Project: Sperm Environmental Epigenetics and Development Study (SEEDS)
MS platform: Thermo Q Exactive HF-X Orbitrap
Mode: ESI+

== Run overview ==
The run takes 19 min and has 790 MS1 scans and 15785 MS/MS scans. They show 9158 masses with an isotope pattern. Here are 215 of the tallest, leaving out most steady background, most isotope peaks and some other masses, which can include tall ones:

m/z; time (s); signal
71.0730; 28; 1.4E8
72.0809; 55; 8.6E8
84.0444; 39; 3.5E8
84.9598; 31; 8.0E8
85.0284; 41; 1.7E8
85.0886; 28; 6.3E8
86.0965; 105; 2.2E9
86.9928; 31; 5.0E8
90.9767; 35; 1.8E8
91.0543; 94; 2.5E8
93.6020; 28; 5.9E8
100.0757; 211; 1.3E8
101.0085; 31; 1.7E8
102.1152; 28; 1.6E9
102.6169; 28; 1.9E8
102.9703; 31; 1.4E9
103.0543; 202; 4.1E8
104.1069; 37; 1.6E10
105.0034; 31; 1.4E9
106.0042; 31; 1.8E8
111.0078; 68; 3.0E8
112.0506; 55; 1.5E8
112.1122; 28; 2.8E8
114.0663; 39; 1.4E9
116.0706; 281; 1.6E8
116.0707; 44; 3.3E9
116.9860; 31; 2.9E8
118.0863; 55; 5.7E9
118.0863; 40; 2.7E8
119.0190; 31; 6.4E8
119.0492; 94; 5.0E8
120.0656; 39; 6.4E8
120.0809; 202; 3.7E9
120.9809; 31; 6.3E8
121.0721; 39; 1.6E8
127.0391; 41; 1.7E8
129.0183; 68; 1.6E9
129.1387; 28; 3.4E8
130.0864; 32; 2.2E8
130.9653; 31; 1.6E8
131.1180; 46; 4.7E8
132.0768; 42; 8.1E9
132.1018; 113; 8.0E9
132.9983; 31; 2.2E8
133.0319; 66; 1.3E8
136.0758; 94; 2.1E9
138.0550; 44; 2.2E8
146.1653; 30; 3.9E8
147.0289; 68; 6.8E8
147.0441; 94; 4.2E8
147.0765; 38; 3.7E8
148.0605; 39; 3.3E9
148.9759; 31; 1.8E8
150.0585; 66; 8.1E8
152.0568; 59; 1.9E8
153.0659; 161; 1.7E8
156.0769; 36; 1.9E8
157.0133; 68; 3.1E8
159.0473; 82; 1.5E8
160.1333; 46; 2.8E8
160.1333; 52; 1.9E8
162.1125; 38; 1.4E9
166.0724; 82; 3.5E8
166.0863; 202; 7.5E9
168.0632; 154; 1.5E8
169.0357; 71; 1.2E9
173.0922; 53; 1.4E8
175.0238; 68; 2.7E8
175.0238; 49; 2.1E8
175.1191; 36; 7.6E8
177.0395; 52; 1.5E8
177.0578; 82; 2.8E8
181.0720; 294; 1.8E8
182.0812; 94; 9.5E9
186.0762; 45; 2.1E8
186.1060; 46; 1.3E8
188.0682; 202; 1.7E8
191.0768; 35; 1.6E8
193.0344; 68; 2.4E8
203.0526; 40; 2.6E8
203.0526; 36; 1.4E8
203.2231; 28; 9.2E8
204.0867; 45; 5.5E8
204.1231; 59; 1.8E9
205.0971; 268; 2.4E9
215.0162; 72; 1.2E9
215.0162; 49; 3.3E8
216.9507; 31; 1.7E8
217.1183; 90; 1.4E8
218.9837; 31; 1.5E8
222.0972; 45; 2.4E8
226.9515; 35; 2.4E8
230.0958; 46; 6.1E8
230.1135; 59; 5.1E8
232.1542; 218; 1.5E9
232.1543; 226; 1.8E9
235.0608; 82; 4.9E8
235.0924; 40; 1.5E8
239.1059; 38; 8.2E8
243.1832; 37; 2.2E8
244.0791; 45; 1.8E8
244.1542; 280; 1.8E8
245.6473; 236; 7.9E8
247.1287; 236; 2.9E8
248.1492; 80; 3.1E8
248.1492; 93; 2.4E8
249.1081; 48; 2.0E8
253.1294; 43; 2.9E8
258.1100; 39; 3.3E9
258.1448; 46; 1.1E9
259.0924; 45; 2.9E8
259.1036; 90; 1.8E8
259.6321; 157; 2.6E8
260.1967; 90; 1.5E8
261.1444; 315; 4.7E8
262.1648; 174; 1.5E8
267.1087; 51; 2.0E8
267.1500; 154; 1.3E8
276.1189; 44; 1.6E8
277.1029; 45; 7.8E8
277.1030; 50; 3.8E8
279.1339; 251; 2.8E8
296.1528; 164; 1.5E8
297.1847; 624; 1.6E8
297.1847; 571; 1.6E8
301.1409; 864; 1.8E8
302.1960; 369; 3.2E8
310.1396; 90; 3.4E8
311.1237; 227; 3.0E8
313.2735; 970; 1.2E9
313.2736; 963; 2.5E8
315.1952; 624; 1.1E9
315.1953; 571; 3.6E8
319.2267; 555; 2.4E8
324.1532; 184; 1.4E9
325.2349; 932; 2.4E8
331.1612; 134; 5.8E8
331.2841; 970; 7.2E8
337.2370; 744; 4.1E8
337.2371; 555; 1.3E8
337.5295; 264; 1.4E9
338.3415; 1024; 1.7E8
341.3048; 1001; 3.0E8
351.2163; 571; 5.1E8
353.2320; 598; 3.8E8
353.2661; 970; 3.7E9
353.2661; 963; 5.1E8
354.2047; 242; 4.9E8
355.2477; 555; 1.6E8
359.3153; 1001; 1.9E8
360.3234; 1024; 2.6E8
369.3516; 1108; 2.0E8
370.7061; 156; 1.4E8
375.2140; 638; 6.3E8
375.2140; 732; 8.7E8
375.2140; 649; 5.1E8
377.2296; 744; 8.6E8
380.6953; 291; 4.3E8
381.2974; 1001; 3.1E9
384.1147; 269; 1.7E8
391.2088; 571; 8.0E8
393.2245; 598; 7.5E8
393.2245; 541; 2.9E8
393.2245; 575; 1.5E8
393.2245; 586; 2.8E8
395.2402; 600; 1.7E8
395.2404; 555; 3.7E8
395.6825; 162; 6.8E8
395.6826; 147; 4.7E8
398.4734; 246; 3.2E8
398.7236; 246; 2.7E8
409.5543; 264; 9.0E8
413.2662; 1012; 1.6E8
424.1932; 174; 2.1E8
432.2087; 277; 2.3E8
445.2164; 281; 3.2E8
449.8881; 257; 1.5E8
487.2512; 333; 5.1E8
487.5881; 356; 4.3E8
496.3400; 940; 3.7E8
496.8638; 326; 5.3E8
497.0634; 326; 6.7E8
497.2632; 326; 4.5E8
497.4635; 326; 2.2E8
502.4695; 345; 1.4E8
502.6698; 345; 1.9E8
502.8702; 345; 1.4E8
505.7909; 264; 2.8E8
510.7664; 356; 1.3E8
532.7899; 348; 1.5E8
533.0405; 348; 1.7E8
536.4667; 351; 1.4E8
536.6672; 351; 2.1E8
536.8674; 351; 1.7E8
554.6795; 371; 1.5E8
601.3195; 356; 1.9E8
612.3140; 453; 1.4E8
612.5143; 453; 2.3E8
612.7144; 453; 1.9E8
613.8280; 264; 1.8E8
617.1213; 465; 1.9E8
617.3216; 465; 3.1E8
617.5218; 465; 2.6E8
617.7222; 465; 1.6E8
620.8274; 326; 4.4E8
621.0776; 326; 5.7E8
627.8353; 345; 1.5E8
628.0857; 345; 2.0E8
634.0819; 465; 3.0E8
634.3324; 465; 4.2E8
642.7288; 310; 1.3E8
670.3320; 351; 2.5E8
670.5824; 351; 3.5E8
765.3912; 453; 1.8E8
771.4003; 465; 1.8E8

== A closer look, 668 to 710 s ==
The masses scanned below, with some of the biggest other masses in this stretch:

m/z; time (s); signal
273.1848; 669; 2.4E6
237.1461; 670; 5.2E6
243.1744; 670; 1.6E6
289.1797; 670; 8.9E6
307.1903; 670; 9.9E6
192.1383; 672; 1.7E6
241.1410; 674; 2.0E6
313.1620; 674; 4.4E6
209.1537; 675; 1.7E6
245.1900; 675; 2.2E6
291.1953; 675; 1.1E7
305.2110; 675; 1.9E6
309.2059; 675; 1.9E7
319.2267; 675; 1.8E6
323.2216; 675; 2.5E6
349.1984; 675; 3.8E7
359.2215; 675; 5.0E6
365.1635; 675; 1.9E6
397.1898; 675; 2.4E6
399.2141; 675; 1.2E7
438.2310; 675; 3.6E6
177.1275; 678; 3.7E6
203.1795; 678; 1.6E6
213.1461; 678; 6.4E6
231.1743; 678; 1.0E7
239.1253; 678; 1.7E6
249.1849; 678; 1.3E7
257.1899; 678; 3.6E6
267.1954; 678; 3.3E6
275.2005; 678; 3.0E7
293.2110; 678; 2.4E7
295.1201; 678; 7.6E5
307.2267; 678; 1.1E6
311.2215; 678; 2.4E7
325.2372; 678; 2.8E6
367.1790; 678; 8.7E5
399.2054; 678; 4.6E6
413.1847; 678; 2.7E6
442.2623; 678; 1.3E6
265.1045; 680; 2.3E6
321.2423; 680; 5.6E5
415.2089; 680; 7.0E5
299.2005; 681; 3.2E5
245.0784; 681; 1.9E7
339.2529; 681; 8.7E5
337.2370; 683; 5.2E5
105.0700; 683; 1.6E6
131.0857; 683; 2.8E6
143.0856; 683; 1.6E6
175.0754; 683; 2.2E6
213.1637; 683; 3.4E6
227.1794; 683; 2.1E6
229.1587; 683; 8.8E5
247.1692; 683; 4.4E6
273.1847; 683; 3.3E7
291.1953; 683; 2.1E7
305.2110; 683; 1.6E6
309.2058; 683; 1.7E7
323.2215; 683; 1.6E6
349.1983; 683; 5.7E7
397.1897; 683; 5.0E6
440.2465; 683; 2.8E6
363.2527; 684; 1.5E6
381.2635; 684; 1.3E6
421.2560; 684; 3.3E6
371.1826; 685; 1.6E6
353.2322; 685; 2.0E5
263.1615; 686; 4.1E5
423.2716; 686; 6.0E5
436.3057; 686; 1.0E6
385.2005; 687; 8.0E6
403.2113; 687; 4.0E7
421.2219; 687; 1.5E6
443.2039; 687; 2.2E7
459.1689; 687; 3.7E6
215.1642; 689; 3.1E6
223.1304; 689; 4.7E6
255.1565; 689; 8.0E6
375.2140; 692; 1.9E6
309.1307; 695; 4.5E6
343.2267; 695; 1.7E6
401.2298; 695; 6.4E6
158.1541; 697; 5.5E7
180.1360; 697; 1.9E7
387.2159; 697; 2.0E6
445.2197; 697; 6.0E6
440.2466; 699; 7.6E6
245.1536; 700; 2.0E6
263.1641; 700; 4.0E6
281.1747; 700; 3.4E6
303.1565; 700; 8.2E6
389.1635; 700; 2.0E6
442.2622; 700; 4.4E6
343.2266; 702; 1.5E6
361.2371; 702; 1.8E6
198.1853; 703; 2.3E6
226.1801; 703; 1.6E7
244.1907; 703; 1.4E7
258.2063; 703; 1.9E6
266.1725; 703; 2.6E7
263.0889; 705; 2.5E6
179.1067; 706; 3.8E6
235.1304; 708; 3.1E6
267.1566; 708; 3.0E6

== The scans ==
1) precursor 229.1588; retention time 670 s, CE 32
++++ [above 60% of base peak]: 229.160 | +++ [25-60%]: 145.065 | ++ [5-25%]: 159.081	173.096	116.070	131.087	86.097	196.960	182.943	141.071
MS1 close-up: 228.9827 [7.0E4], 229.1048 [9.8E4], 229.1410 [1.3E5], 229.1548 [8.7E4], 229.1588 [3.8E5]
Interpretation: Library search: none. No formula scored well. Neutral losses: C4H8 to 173.096. The spectrum may be mixed.

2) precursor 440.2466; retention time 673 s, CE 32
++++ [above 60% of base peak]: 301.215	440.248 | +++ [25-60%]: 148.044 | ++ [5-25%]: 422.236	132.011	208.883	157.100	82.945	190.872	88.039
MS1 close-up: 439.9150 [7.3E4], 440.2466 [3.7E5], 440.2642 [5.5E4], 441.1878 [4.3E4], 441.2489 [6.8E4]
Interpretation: Ion formula probably C23H38NO5S+.

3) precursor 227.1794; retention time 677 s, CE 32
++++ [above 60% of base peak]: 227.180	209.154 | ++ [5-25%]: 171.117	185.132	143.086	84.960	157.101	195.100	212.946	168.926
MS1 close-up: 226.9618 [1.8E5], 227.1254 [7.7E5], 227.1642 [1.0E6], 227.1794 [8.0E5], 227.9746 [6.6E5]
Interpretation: The ion is C17H23+. This scan alone may not settle the call. The spectrum may be mixed.

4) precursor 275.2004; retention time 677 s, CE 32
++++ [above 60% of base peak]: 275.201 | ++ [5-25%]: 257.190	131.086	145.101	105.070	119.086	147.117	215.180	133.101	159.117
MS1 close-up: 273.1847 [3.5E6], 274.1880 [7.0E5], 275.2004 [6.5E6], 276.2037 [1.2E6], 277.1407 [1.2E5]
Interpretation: The ion is C18H27O2+.
Peaks:
  105.070 C8H9+
  119.086 C9H11+
  131.086 C10H11+
  133.101 C10H13+
  145.101 C11H13+
  147.117 C11H15+
  159.117 C12H15+
  215.180 C16H23+ (loss of C2H4O2)
  257.190 C18H25O+ (loss of H2O)
  275.201 C18H27O2+ (precursor)

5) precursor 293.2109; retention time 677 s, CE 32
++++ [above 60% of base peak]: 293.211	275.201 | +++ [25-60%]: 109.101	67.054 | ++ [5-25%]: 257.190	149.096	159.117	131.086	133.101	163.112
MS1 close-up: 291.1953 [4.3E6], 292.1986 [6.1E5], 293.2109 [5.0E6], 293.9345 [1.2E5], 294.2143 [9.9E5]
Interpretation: The ion is C18H29O3+.
Peaks:
  67.054 C5H7+
  109.101 C8H13+
  131.086 C10H11+
  133.101 C10H13+
  149.096 C10H13O+
  159.117 C12H15+
  163.112 C11H15O+
  257.190 C18H25O+ (loss of 2 H2O)
  275.201 C18H27O2+ (loss of H2O)
  293.211 C18H29O3+ (precursor)

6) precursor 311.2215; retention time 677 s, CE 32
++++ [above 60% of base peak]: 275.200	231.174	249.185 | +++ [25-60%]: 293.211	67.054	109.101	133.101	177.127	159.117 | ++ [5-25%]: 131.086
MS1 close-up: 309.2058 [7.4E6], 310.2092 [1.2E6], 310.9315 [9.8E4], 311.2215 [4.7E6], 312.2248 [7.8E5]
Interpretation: The ion is C18H31O4+.
Peaks:
  67.054 C5H7+
  109.101 C8H13+
  131.086 C10H11+
  133.101 C10H13+
  159.117 C12H15+
  177.127 C12H17O+
  231.174 C16H23O+
  249.185 C16H25O2+ (loss of C2H6O2)
  275.200 C18H27O2+ (loss of 2 H2O)
  293.211 C18H29O3+ (loss of H2O)

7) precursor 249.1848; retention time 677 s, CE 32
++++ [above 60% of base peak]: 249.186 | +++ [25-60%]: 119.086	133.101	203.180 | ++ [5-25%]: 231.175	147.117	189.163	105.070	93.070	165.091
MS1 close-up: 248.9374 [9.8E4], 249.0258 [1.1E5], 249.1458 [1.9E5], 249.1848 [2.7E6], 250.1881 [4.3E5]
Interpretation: Appears at about the same time as scan 6, whose fragments include this mass, so it may be a piece broken off in the ion source. Going by this scan only: The ion is C16H25O2+.
Peaks:
  93.070 C7H9+
  105.070 C8H9+
  119.086 C9H11+
  133.101 C10H13+
  147.117 C11H15+
  165.091 C10H13O2+ (loss of C6H12)
  189.163 C14H21+ (loss of C2H4O2)
  203.180 C15H23+ (loss of CH2O2)
  231.175 C16H23O+ (loss of H2O)
  249.186 C16H25O2+ (precursor)

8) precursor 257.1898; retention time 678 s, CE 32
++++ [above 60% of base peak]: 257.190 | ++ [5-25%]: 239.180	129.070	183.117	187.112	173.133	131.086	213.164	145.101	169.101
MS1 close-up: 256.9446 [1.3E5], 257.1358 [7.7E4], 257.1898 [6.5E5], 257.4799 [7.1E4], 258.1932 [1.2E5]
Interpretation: Elutes with scan 4, whose fragments include this mass, so it may be a piece broken off in the ion source. Without that clue: The ion is C18H25O+.
Peaks:
  129.070 C10H9+
  131.086 C10H11+
  145.101 C11H13+
  169.101 C13H13+ (loss of C5H12O)
  173.133 C13H17+ (loss of C5H8O)
  183.117 C14H15+ (loss of C4H10O)
  187.112 C13H15O+ (loss of C5H10)
  213.164 C16H21+ (loss of C2H4O)
  239.180 C18H23+ (loss of H2O)
  257.190 C18H25O+ (precursor)

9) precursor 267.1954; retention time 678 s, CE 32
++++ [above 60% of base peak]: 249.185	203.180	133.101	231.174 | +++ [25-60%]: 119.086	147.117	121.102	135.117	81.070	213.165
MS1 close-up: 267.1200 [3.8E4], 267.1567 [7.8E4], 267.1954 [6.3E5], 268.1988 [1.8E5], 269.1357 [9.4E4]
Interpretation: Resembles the [M+H-H2O]+ spectrum of 12,15-dihydroxy-7-methyl-8-oxabicyclo[11.3.0]hexadeca-2,10-dien-9-one (CC1CCCC=CC2CC(O)CC2C(O)C=CC(=O)O1, m/z 263.1642); the precursor differs by +H4. 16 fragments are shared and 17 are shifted. That gives C16H27O3+. Reads as four more hydrogens. The link is tentative.
Peaks:
  81.070 C6H9+
  119.086 C9H11+
  121.102 C9H13+
  133.101 C10H13+
  135.117 C10H15+
  147.117 C11H15+
  203.180 C15H23+ (loss of CH2O2 + H2O)
  213.165 C16H21+ (loss of 3 H2O)
  231.174 C16H23O+ (loss of 2 H2O)
  249.185 C16H25O2+ (loss of H2O)

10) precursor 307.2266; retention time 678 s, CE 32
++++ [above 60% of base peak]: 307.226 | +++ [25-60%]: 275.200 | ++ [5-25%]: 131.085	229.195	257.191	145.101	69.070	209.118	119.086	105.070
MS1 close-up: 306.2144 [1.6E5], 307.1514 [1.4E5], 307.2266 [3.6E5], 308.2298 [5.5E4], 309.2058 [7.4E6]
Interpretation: The ion is C19H31O3+.
Peaks:
  69.070 C5H9+
  105.070 C8H9+
  119.086 C9H11+
  131.085 C10H11+
  145.101 C11H13+
  209.118 C12H17O3+ (loss of C7H14)
  229.195 C17H25+ (loss of C2H6O3)
  257.191 C18H25O+
  307.226 C19H31O3+ (precursor)

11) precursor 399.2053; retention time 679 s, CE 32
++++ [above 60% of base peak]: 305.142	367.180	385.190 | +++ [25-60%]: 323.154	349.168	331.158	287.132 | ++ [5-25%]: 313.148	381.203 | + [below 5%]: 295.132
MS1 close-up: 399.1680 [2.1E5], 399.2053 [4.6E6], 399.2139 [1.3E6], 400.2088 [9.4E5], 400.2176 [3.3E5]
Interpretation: Ion formula probably C22H30NaO5+. What was isolated is the M+2 isotope of that ion.

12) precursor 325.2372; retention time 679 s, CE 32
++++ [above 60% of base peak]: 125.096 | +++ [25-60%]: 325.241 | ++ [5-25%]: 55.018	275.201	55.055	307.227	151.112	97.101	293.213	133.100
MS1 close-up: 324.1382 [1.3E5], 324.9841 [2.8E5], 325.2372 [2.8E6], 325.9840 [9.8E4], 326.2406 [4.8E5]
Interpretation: Tentatively the lipid FA 18:3;O2 methyl ester (C19H32O4, [M+H]+).
Peaks:
  55.018 C3H3O+
  55.055 C4H7+
  97.101 C7H13+
  125.096 C8H13O+
  133.100 C10H13+
  151.112 C10H15O+
  275.201 C18H27O2+
  307.227 C19H31O3+ (loss of H2O)
  325.241 C19H33O4+ (precursor)

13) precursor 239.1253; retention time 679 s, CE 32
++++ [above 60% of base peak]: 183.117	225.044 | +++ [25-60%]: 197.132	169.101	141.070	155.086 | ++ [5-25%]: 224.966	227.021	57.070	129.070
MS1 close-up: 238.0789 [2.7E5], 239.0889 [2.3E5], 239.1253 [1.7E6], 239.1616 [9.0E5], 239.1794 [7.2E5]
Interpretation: Likely siloxane background ion. This scan alone may not settle the call. The spectrum may be mixed.

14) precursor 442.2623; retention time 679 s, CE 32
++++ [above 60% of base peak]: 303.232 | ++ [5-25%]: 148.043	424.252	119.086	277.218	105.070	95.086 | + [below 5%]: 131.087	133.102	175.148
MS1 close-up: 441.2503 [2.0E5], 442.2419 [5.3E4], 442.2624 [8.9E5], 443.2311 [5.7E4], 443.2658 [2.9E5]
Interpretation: C23H40NO5S+; most likely C23H39NO5S as [M+H]+. No structure assigned.
Peaks:
  95.086 C7H11+
  105.070 C8H9+
  119.086 C9H11+
  133.102 C10H13+
  148.043 C5H10NO2S+
  175.148 C13H19+
  303.232 C20H31O2+
  424.252 C23H38NO4S+ (loss of H2O)
Candidates for C23H39NO5S [M+H]+, with the chance of each:
  0.10 Leukotriene E3, CCCCCCCCC=CC=CC=CC(SCC(N)C(=O)O)C(O)CCCC(=O)O
  0.90 something else

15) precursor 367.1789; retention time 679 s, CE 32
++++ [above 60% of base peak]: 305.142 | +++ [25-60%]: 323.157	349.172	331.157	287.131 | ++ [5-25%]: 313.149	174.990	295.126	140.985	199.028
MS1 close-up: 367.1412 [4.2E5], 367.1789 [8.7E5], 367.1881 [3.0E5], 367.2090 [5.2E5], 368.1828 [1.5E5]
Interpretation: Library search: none. No formula scored well. Neutral losses: 2 H2O to 331.157. The spectrum may be mixed.

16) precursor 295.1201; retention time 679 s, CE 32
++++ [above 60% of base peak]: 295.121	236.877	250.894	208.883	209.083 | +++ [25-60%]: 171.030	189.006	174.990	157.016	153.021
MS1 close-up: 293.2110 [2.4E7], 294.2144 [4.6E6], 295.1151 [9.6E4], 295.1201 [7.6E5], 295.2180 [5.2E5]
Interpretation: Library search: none. No formula scored well. The spectrum may be mixed.

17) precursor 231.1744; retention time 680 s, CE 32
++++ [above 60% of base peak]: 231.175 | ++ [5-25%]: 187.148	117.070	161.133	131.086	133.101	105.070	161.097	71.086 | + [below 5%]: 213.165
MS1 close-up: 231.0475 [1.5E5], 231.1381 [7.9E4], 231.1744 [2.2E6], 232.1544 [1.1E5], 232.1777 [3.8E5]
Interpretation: Comes out with scan 6, which has this ion among its fragments, so it may be a piece formed before the scan. Without that clue: The ion is C16H23O+. Possibly formed in the source.
Peaks:
  71.086 C5H11+
  105.070 C8H9+
  117.070 C9H9+
  131.086 C10H11+
  133.101 C10H13+ (loss of C6H10O)
  161.097 C11H13O+ (loss of C5H10)
  161.133 C12H17+ (loss of C4H6O)
  187.148 C14H19+ (loss of C2H4O)
  213.165 C16H21+ (loss of H2O)
  231.175 C16H23O+ (precursor)

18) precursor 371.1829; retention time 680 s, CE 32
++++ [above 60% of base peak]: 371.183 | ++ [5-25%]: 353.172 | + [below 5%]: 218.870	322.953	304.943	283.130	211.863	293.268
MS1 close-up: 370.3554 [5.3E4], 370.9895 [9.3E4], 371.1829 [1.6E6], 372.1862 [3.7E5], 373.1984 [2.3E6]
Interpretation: Ion formula probably C20H28NaO5+. This scan alone may not settle the call.
Peaks:
  283.130 C16H20NaO3+ (loss of C4H8O2)
  353.172 C20H26NaO4+ (loss of H2O)
  371.183 C20H28NaO5+ (precursor)

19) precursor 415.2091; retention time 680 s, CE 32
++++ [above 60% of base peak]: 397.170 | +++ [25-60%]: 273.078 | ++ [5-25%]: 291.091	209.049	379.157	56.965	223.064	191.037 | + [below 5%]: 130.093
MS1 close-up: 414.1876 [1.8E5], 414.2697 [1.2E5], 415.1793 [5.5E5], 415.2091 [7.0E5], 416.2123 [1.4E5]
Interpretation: Ion formula probably C22H32NaO6+. This ion alone may not settle the call.

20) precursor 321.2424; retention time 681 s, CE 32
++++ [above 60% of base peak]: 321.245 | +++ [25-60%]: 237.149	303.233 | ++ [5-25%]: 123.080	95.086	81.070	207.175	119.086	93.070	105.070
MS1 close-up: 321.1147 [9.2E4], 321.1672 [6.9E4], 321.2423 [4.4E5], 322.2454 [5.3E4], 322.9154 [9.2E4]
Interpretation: The ion is C20H33O3+.
Peaks:
  81.070 C6H9+
  93.070 C7H9+
  95.086 C7H11+
  105.070 C8H9+
  119.086 C9H11+
  123.080 C8H11O+
  207.175 C14H23O+
  237.149 C14H21O3+ (loss of C6H12)
  303.233 C20H31O2+ (loss of H2O)
  321.245 C20H33O3+ (precursor)

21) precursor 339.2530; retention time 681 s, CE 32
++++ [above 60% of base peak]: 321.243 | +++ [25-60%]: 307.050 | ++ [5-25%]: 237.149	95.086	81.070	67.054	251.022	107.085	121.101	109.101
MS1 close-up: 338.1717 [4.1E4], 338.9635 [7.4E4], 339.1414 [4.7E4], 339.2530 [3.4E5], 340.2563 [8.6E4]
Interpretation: C20H35O4+; most likely C20H34O4 as [M+H]+. No structure assigned.
Peaks:
  67.054 C5H7+
  81.070 C6H9+
  95.086 C7H11+
  107.085 C8H11+
  109.101 C8H13+
  121.101 C9H13+
  237.149 C14H21O3+
  321.243 C20H33O3+ (loss of H2O)

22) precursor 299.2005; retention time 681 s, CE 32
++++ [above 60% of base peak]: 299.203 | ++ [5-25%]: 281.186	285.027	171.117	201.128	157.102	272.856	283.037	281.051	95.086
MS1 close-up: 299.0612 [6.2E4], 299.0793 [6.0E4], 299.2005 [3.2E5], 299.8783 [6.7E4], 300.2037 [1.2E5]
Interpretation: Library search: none. No formula scored well. Low-mass fragments fit 171.117 C13H15+, 95.086 C7H11+.

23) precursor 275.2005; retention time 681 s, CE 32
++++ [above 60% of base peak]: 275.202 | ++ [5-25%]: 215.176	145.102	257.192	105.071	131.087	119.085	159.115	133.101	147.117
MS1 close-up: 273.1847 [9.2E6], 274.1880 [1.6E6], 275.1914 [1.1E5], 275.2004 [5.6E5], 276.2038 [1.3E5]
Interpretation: Elutes with scan 5, and together they fit one molecule, C18H28O3, as [M+H]+ there and [M+H-H2O]+ here. That would make the ion C18H27O2+.

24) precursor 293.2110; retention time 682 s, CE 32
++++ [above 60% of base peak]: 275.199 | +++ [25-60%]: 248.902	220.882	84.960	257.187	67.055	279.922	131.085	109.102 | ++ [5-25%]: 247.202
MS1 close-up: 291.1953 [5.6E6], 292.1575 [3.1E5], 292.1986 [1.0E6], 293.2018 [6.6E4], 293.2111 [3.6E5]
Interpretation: Comes out with scan 6, and the two masses fit one molecule, C18H30O4, as [M+H]+ there and [M+H-H2O]+ here. Without that clue: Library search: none. No formula scored well. Low-mass fragments fit 131.085 C10H11+, 109.102 C8H13+, 67.055 C5H7+. The spectrum may be mixed.

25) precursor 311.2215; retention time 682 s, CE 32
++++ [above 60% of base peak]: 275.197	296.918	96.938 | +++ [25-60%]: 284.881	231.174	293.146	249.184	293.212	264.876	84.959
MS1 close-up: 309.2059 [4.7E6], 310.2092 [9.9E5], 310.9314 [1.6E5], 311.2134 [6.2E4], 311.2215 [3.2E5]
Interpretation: Ion formula probably C18H31O4+.

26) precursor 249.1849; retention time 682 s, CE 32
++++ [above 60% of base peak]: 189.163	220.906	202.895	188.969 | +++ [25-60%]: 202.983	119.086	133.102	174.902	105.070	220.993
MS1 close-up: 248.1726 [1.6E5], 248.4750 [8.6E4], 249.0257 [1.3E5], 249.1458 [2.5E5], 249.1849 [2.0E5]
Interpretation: Comes out with scan 6, which has this ion among its fragments, so it may be a piece broken off in the ion source. Going by this scan only: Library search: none. No formula scored well. Neutral losses: C2H4O2 to 189.163. Low-mass fragments fit 119.086 C9H11+, 105.070 C8H9+. The spectrum may be mixed.

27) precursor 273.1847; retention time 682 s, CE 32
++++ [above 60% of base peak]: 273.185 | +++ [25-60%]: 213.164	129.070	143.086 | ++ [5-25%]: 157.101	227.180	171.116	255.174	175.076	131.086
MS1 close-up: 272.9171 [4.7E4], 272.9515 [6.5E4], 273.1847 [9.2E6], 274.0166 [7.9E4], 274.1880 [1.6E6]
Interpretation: The ion is C18H25O2+. Possibly formed in the source.
Peaks:
  129.070 C10H9+
  131.086 C10H11+
  143.086 C11H11+
  157.101 C12H13+
  171.116 C13H15+
  175.076 C11H11O2+ (loss of C7H14)
  213.164 C16H21+ (loss of C2H4O2)
  227.180 C17H23+ (loss of CH2O2)
  255.174 C18H23O+ (loss of H2O)
  273.185 C18H25O2+ (precursor)

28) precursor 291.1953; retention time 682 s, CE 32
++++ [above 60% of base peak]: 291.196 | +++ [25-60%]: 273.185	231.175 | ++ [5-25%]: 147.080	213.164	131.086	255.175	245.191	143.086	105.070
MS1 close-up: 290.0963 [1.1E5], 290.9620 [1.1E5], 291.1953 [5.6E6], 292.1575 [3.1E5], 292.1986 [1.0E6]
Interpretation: The ion is C18H27O3+.
Peaks:
  105.070 C8H9+
  131.086 C10H11+
  143.086 C11H11+
  147.080 C10H11O+
  213.164 C16H21+ (loss of C2H6O3)
  231.175 C16H23O+ (loss of C2H4O2)
  245.191 C17H25O+ (loss of CH2O2)
  255.175 C18H23O+ (loss of 2 H2O)
  273.185 C18H25O2+ (loss of H2O)
  291.196 C18H27O3+ (precursor)

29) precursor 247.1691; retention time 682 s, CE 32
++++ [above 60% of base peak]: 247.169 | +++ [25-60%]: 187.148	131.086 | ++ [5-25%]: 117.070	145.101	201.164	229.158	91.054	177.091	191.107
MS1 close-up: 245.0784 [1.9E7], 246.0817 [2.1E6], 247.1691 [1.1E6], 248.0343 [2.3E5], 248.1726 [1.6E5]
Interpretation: The ion is C16H23O2+.
Peaks:
  91.054 C7H7+
  117.070 C9H9+
  131.086 C10H11+
  145.101 C11H13+
  177.091 C11H13O2+ (loss of C5H10)
  187.148 C14H19+ (loss of C2H4O2)
  191.107 C12H15O2+ (loss of C4H8)
  201.164 C15H21+ (loss of CH2O2)
  229.158 C16H21O+ (loss of H2O)
  247.169 C16H23O2+ (precursor)

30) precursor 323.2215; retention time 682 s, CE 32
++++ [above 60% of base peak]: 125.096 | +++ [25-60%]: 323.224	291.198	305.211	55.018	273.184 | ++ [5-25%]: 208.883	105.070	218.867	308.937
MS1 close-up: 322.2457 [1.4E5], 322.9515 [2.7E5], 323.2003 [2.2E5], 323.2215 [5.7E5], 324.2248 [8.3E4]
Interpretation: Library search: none. No formula scored well. Low-mass fragments fit 125.096 C8H13O+, 105.070 C8H9+, 55.018 C3H3O+. The spectrum may be mixed.

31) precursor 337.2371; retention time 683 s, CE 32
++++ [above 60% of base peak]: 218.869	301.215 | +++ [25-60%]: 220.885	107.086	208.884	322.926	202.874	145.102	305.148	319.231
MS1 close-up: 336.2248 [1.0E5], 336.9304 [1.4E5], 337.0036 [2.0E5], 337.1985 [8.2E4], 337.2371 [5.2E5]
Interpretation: The ion is C20H33O4+. This scan alone may not settle the call.

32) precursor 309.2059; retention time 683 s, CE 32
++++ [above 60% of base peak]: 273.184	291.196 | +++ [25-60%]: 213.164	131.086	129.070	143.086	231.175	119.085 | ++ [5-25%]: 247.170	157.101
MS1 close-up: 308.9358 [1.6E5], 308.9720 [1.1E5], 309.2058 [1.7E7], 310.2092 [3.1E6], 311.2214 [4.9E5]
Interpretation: [M+H-H2O]+ of C18H30O5; probably 2,3-dinor-15-F2t-IsoP, CCCCCC(O)C=CC1C(O)CC(O)C1CC=CCC(=O)O or a near isomer.
Peaks:
  119.085 C9H11+
  129.070 C10H9+
  131.086 C10H11+
  143.086 C11H11+
  157.101 C12H13+
  213.164 C16H21+
  231.175 C16H23O+ (loss of C2H6O3)
  247.170 C16H23O2+ (loss of C2H6O2)
  273.184 C18H25O2+ (loss of 2 H2O)
  291.196 C18H27O3+ (loss of H2O)
Candidates for C18H30O5 [M+H-H2O]+, with the chance of each:
  0.47 2,3-dinor-15-F2t-IsoP, CCCCCC(O)C=CC1C(O)CC(O)C1CC=CCC(=O)O
  0.53 something else

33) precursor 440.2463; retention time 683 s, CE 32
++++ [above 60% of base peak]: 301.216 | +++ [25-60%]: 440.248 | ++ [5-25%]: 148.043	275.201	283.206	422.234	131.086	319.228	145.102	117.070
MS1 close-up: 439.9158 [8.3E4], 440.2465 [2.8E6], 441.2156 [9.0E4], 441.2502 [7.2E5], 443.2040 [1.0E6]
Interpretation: The ion is C23H38NO5S+.
Peaks:
  117.070 C9H9+
  131.086 C10H11+
  145.102 C11H13+
  148.043 C5H10NO2S+
  275.201 C18H27O2+
  283.206 C20H27O+
  301.216 C20H29O2+
  319.228 C20H31O3+
  440.248 C23H38NO5S+ (precursor)

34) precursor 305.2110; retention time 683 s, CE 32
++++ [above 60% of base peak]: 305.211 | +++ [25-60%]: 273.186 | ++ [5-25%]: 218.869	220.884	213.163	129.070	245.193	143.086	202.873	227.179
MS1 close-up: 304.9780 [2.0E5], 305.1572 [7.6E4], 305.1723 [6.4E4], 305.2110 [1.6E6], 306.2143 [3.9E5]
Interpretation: The ion is C19H29O3+.
Peaks:
  129.070 C10H9+
  143.086 C11H11+
  213.163 C16H21+ (loss of C3H8O3)
  227.179 C17H23+ (loss of C2H6O3)
  273.186 C18H25O2+ (loss of CH4O)
  305.211 C19H29O3+ (precursor)

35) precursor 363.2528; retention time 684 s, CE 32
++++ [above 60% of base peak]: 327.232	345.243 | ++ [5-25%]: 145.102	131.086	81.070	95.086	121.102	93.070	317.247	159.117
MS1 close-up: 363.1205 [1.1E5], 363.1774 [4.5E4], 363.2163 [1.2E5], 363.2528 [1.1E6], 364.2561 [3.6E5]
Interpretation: The ion is C22H35O4+.
Peaks:
  81.070 C6H9+
  93.070 C7H9+
  95.086 C7H11+
  121.102 C9H13+
  131.086 C10H11+
  145.102 C11H13+
  159.117 C12H15+
  317.247 C21H33O2+ (loss of CH2O2)
  327.232 C22H31O2+ (loss of 2 H2O)
  345.243 C22H33O3+ (loss of H2O)

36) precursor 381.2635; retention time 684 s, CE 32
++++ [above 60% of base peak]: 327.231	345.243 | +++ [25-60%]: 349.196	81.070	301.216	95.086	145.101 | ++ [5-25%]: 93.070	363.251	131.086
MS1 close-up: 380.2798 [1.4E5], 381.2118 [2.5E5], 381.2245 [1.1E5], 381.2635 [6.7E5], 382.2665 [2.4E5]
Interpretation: The ion is C22H37O5+.
Peaks:
  81.070 C6H9+
  93.070 C7H9+
  95.086 C7H11+
  131.086 C10H11+
  145.101 C11H13+
  301.216 C20H29O2+
  327.231 C22H31O2+ (loss of 3 H2O)
  345.243 C22H33O3+ (loss of 2 H2O)

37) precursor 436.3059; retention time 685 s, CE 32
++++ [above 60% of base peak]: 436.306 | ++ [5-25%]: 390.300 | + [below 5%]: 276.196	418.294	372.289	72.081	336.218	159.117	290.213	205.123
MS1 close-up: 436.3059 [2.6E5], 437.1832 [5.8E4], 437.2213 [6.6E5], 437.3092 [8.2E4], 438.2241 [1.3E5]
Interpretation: The ion is C25H42NO5+.
Peaks:
  72.081 C4H10N+
  159.117 C12H15+
  205.123 C13H17O2+
  276.196 C17H26NO2+
  336.218 C19H30NO4+
  372.289 C24H38NO2+ (loss of CH2O2 + H2O)
  390.300 C24H40NO3+ (loss of CH2O2)
  418.294 C25H40NO4+ (loss of H2O)
  436.306 C25H42NO5+ (precursor)

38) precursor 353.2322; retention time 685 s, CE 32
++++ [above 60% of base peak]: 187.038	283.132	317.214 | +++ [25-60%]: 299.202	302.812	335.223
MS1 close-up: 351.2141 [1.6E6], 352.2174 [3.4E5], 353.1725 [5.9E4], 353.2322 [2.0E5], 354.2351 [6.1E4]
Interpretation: Ion formula probably C20H33O5+.

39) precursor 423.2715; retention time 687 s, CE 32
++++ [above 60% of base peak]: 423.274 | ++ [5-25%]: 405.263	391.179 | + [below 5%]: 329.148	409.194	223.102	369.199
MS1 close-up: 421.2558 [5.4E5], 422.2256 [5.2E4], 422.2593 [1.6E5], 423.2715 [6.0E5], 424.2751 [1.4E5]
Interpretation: Ion formula probably C22H40NaO6+. This scan alone may not settle the call.

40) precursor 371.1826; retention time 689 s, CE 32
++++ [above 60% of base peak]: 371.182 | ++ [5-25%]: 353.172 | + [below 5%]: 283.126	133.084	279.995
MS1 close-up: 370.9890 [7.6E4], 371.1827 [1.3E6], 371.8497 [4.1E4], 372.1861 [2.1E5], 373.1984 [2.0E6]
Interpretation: The ion is C20H28NaO5+.
Peaks:
  353.172 C20H26NaO4+ (loss of H2O)
  371.182 C20H28NaO5+ (precursor)

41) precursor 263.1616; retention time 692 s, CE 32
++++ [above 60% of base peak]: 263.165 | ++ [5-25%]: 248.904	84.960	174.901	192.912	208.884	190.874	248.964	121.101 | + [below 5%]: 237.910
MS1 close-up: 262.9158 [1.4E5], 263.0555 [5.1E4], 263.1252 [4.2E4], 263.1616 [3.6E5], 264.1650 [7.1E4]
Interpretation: Likely inorganic or metal-containing ion.

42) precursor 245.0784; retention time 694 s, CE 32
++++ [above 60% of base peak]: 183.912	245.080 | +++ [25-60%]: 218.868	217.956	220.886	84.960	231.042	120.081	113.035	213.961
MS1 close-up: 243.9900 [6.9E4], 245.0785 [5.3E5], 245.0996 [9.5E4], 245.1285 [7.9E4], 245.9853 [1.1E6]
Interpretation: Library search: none. No formula scored well. Low-mass fragments fit 113.035 C4H5N2O2+.

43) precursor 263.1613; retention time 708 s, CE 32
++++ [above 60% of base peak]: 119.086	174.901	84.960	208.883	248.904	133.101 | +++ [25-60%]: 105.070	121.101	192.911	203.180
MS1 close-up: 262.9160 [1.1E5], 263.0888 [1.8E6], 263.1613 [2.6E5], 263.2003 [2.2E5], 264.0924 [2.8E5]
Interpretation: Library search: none. No formula scored well. Low-mass fragments fit 121.101 C9H13+. The spectrum may be mixed.

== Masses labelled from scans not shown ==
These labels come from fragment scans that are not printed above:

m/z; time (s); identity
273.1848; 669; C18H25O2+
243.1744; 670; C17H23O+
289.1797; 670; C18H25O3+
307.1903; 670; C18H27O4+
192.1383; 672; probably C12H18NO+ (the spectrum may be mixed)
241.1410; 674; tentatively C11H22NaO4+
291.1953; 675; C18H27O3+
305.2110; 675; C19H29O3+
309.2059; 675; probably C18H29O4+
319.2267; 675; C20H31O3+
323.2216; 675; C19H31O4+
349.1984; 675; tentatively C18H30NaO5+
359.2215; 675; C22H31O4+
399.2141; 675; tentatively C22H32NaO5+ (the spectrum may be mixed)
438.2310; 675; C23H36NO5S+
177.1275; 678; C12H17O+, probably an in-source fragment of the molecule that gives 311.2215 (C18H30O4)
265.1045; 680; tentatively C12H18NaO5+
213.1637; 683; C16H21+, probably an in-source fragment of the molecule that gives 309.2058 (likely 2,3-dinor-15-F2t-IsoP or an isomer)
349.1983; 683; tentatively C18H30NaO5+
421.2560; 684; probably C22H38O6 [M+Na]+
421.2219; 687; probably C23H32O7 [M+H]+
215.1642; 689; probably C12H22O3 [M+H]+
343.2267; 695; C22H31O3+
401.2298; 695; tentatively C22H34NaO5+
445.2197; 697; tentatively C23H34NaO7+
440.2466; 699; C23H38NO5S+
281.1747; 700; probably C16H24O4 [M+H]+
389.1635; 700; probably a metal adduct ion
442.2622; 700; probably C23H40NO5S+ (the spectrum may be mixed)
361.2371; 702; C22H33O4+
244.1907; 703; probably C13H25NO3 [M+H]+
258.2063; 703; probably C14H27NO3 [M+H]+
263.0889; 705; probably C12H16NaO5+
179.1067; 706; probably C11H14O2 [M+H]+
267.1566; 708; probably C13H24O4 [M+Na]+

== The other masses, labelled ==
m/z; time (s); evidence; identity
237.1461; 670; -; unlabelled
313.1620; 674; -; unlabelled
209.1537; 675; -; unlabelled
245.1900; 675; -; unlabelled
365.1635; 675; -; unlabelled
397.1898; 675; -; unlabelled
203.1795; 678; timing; probably an in-source fragment of the molecule that gives 267.1954 (C16H26O3)
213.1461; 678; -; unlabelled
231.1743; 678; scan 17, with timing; C16H23O+, probably an in-source fragment of the molecule that gives 311.2215 (C18H30O4)
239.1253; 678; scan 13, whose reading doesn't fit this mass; unlabelled
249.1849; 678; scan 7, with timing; C16H25O2+, probably an in-source fragment of the molecule that gives 311.2215 (C18H30O4)
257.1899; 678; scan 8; C18H25O+
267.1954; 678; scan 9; C16H27O3+, which with 203.1795 fits [M+H]+ of C16H26O3
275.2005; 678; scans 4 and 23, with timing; probably [M+H-2H2O]+ of the molecule that gives 311.2215 (C18H30O4)
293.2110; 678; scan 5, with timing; probably [M+H-H2O]+ of the molecule that gives 311.2215 (C18H30O4)
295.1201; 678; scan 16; unlabelled
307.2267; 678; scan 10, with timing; probably [M+H-H2O]+ of the molecule that gives 325.2372 (tentatively FA 18:3;O2 methyl ester)
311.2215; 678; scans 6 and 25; C18H31O4+, which with 293.2110, 275.2005, 177.1275, 231.1743 and 249.1849 fits [M+H]+ of C18H30O4
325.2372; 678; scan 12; tentatively FA 18:3;O2 methyl ester, C19H32O4 [M+H]+
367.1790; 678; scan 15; unlabelled
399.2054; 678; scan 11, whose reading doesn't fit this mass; unlabelled
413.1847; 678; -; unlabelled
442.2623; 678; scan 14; probably C23H39NO5S [M+H]+
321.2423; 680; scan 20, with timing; probably [M+H-H2O]+ of the molecule that gives 339.2529 (C20H34O4)
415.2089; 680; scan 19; tentatively C22H32NaO6+
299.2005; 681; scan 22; unlabelled
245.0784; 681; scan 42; unlabelled
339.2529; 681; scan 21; probably C20H34O4 [M+H]+
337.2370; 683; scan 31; probably C20H33O4+
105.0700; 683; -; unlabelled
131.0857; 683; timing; probably an in-source fragment of the molecule that gives 309.2058 (likely 2,3-dinor-15-F2t-IsoP or an isomer)
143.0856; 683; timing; probably an in-source fragment of the molecule that gives 309.2058 (likely 2,3-dinor-15-F2t-IsoP or an isomer)
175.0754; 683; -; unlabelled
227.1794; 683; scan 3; probably C17H23+ (the spectrum may be mixed)
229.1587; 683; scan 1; unlabelled
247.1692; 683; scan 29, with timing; C16H23O2+, probably an in-source fragment of the molecule that gives 309.2058 (likely 2,3-dinor-15-F2t-IsoP or an isomer)
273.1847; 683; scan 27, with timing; C18H25O2+, probably an in-source fragment of the molecule that gives 309.2058 (likely 2,3-dinor-15-F2t-IsoP or an isomer)
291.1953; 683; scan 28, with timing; probably [M+H-2H2O]+ of the molecule that gives 309.2058 (likely 2,3-dinor-15-F2t-IsoP or an isomer)
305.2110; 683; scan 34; C19H29O3+
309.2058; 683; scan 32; likely 2,3-dinor-15-F2t-IsoP or an isomer, C18H30O5 [M+H-H2O]+
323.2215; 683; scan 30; unlabelled
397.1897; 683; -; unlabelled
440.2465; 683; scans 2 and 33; tentatively C23H38NO5S+
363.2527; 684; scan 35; C22H35O4+
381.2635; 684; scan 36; C22H37O5+
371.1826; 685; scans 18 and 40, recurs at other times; tentatively C20H28NaO5+ (perhaps background, or a peak's tail)
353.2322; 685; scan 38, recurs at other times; tentatively C20H33O5+ (perhaps background, or a peak's tail)
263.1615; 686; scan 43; unlabelled
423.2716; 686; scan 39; tentatively C22H40NaO6+
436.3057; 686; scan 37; C25H42NO5+
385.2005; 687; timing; probably [M+H-2H2O]+ of the molecule that gives 421.2219 (C23H32O7)
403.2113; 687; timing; probably [M+H-H2O]+ of the molecule that gives 421.2219 (C23H32O7)
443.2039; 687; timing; probably [M+Na]+ of the molecule that gives 421.2219 (C23H32O7)
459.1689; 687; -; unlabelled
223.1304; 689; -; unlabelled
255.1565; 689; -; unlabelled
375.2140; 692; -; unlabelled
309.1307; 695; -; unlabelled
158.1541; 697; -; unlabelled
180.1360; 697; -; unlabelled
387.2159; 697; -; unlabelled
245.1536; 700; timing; probably [M+H-2H2O]+ of the molecule that gives 281.1747 (C16H24O4)
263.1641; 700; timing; probably [M+H-H2O]+ of the molecule that gives 281.1747 (C16H24O4)
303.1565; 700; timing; probably [M+Na]+ of the molecule that gives 281.1747 (C16H24O4)
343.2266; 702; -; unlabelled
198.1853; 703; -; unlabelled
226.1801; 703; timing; probably [M+H-H2O]+ of the molecule that gives 244.1907 (C13H25NO3)
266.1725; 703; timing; probably [M+Na]+ of the molecule that gives 244.1907 (C13H25NO3)
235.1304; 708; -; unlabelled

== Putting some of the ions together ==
- At 678 s, 2 masses probably come from one molecule, tentatively FA 18:3;O2 methyl ester (C19H32O4): 325.2372 [M+H]+ and 307.2267 [M+H-H2O]+.
- At 678 s, 6 masses probably come from one molecule, C18H30O4: 311.2215 [M+H]+, 293.2110 [M+H-H2O]+, 275.2005 [M+H-2H2O]+, 177.1275 fragment, 231.1743 fragment and 249.1849 fragment.
- At 678 s, 2 masses probably come from one molecule, C16H26O3: 267.1954 [M+H]+ and 203.1795 fragment.
- At 681 s, 2 masses probably come from one molecule, C20H34O4: 339.2529 [M+H]+ and 321.2423 [M+H-H2O]+.
- At 683 s, 7 masses probably come from one molecule, likely 2,3-dinor-15-F2t-IsoP or an isomer (C18H30O5): 309.2058 [M+H-H2O]+, 291.1953 [M+H-2H2O]+, 131.0857 fragment, 143.0856 fragment, 213.1637 fragment, 247.1692 fragment and 273.1847 fragment.
- At 687 s, 4 masses probably come from one molecule, C23H32O7: 421.2219 [M+H]+, 443.2039 [M+Na]+, 403.2113 [M+H-H2O]+ and 385.2005 [M+H-2H2O]+.
- At 700 s, 4 masses probably come from one molecule, C16H24O4: 281.1747 [M+H]+, 303.1565 [M+Na]+, 263.1641 [M+H-H2O]+ and 245.1536 [M+H-2H2O]+.
- At 703 s, 3 masses probably come from one molecule, C13H25NO3: 244.1907 [M+H]+, 266.1725 [M+Na]+ and 226.1801 [M+H-H2O]+.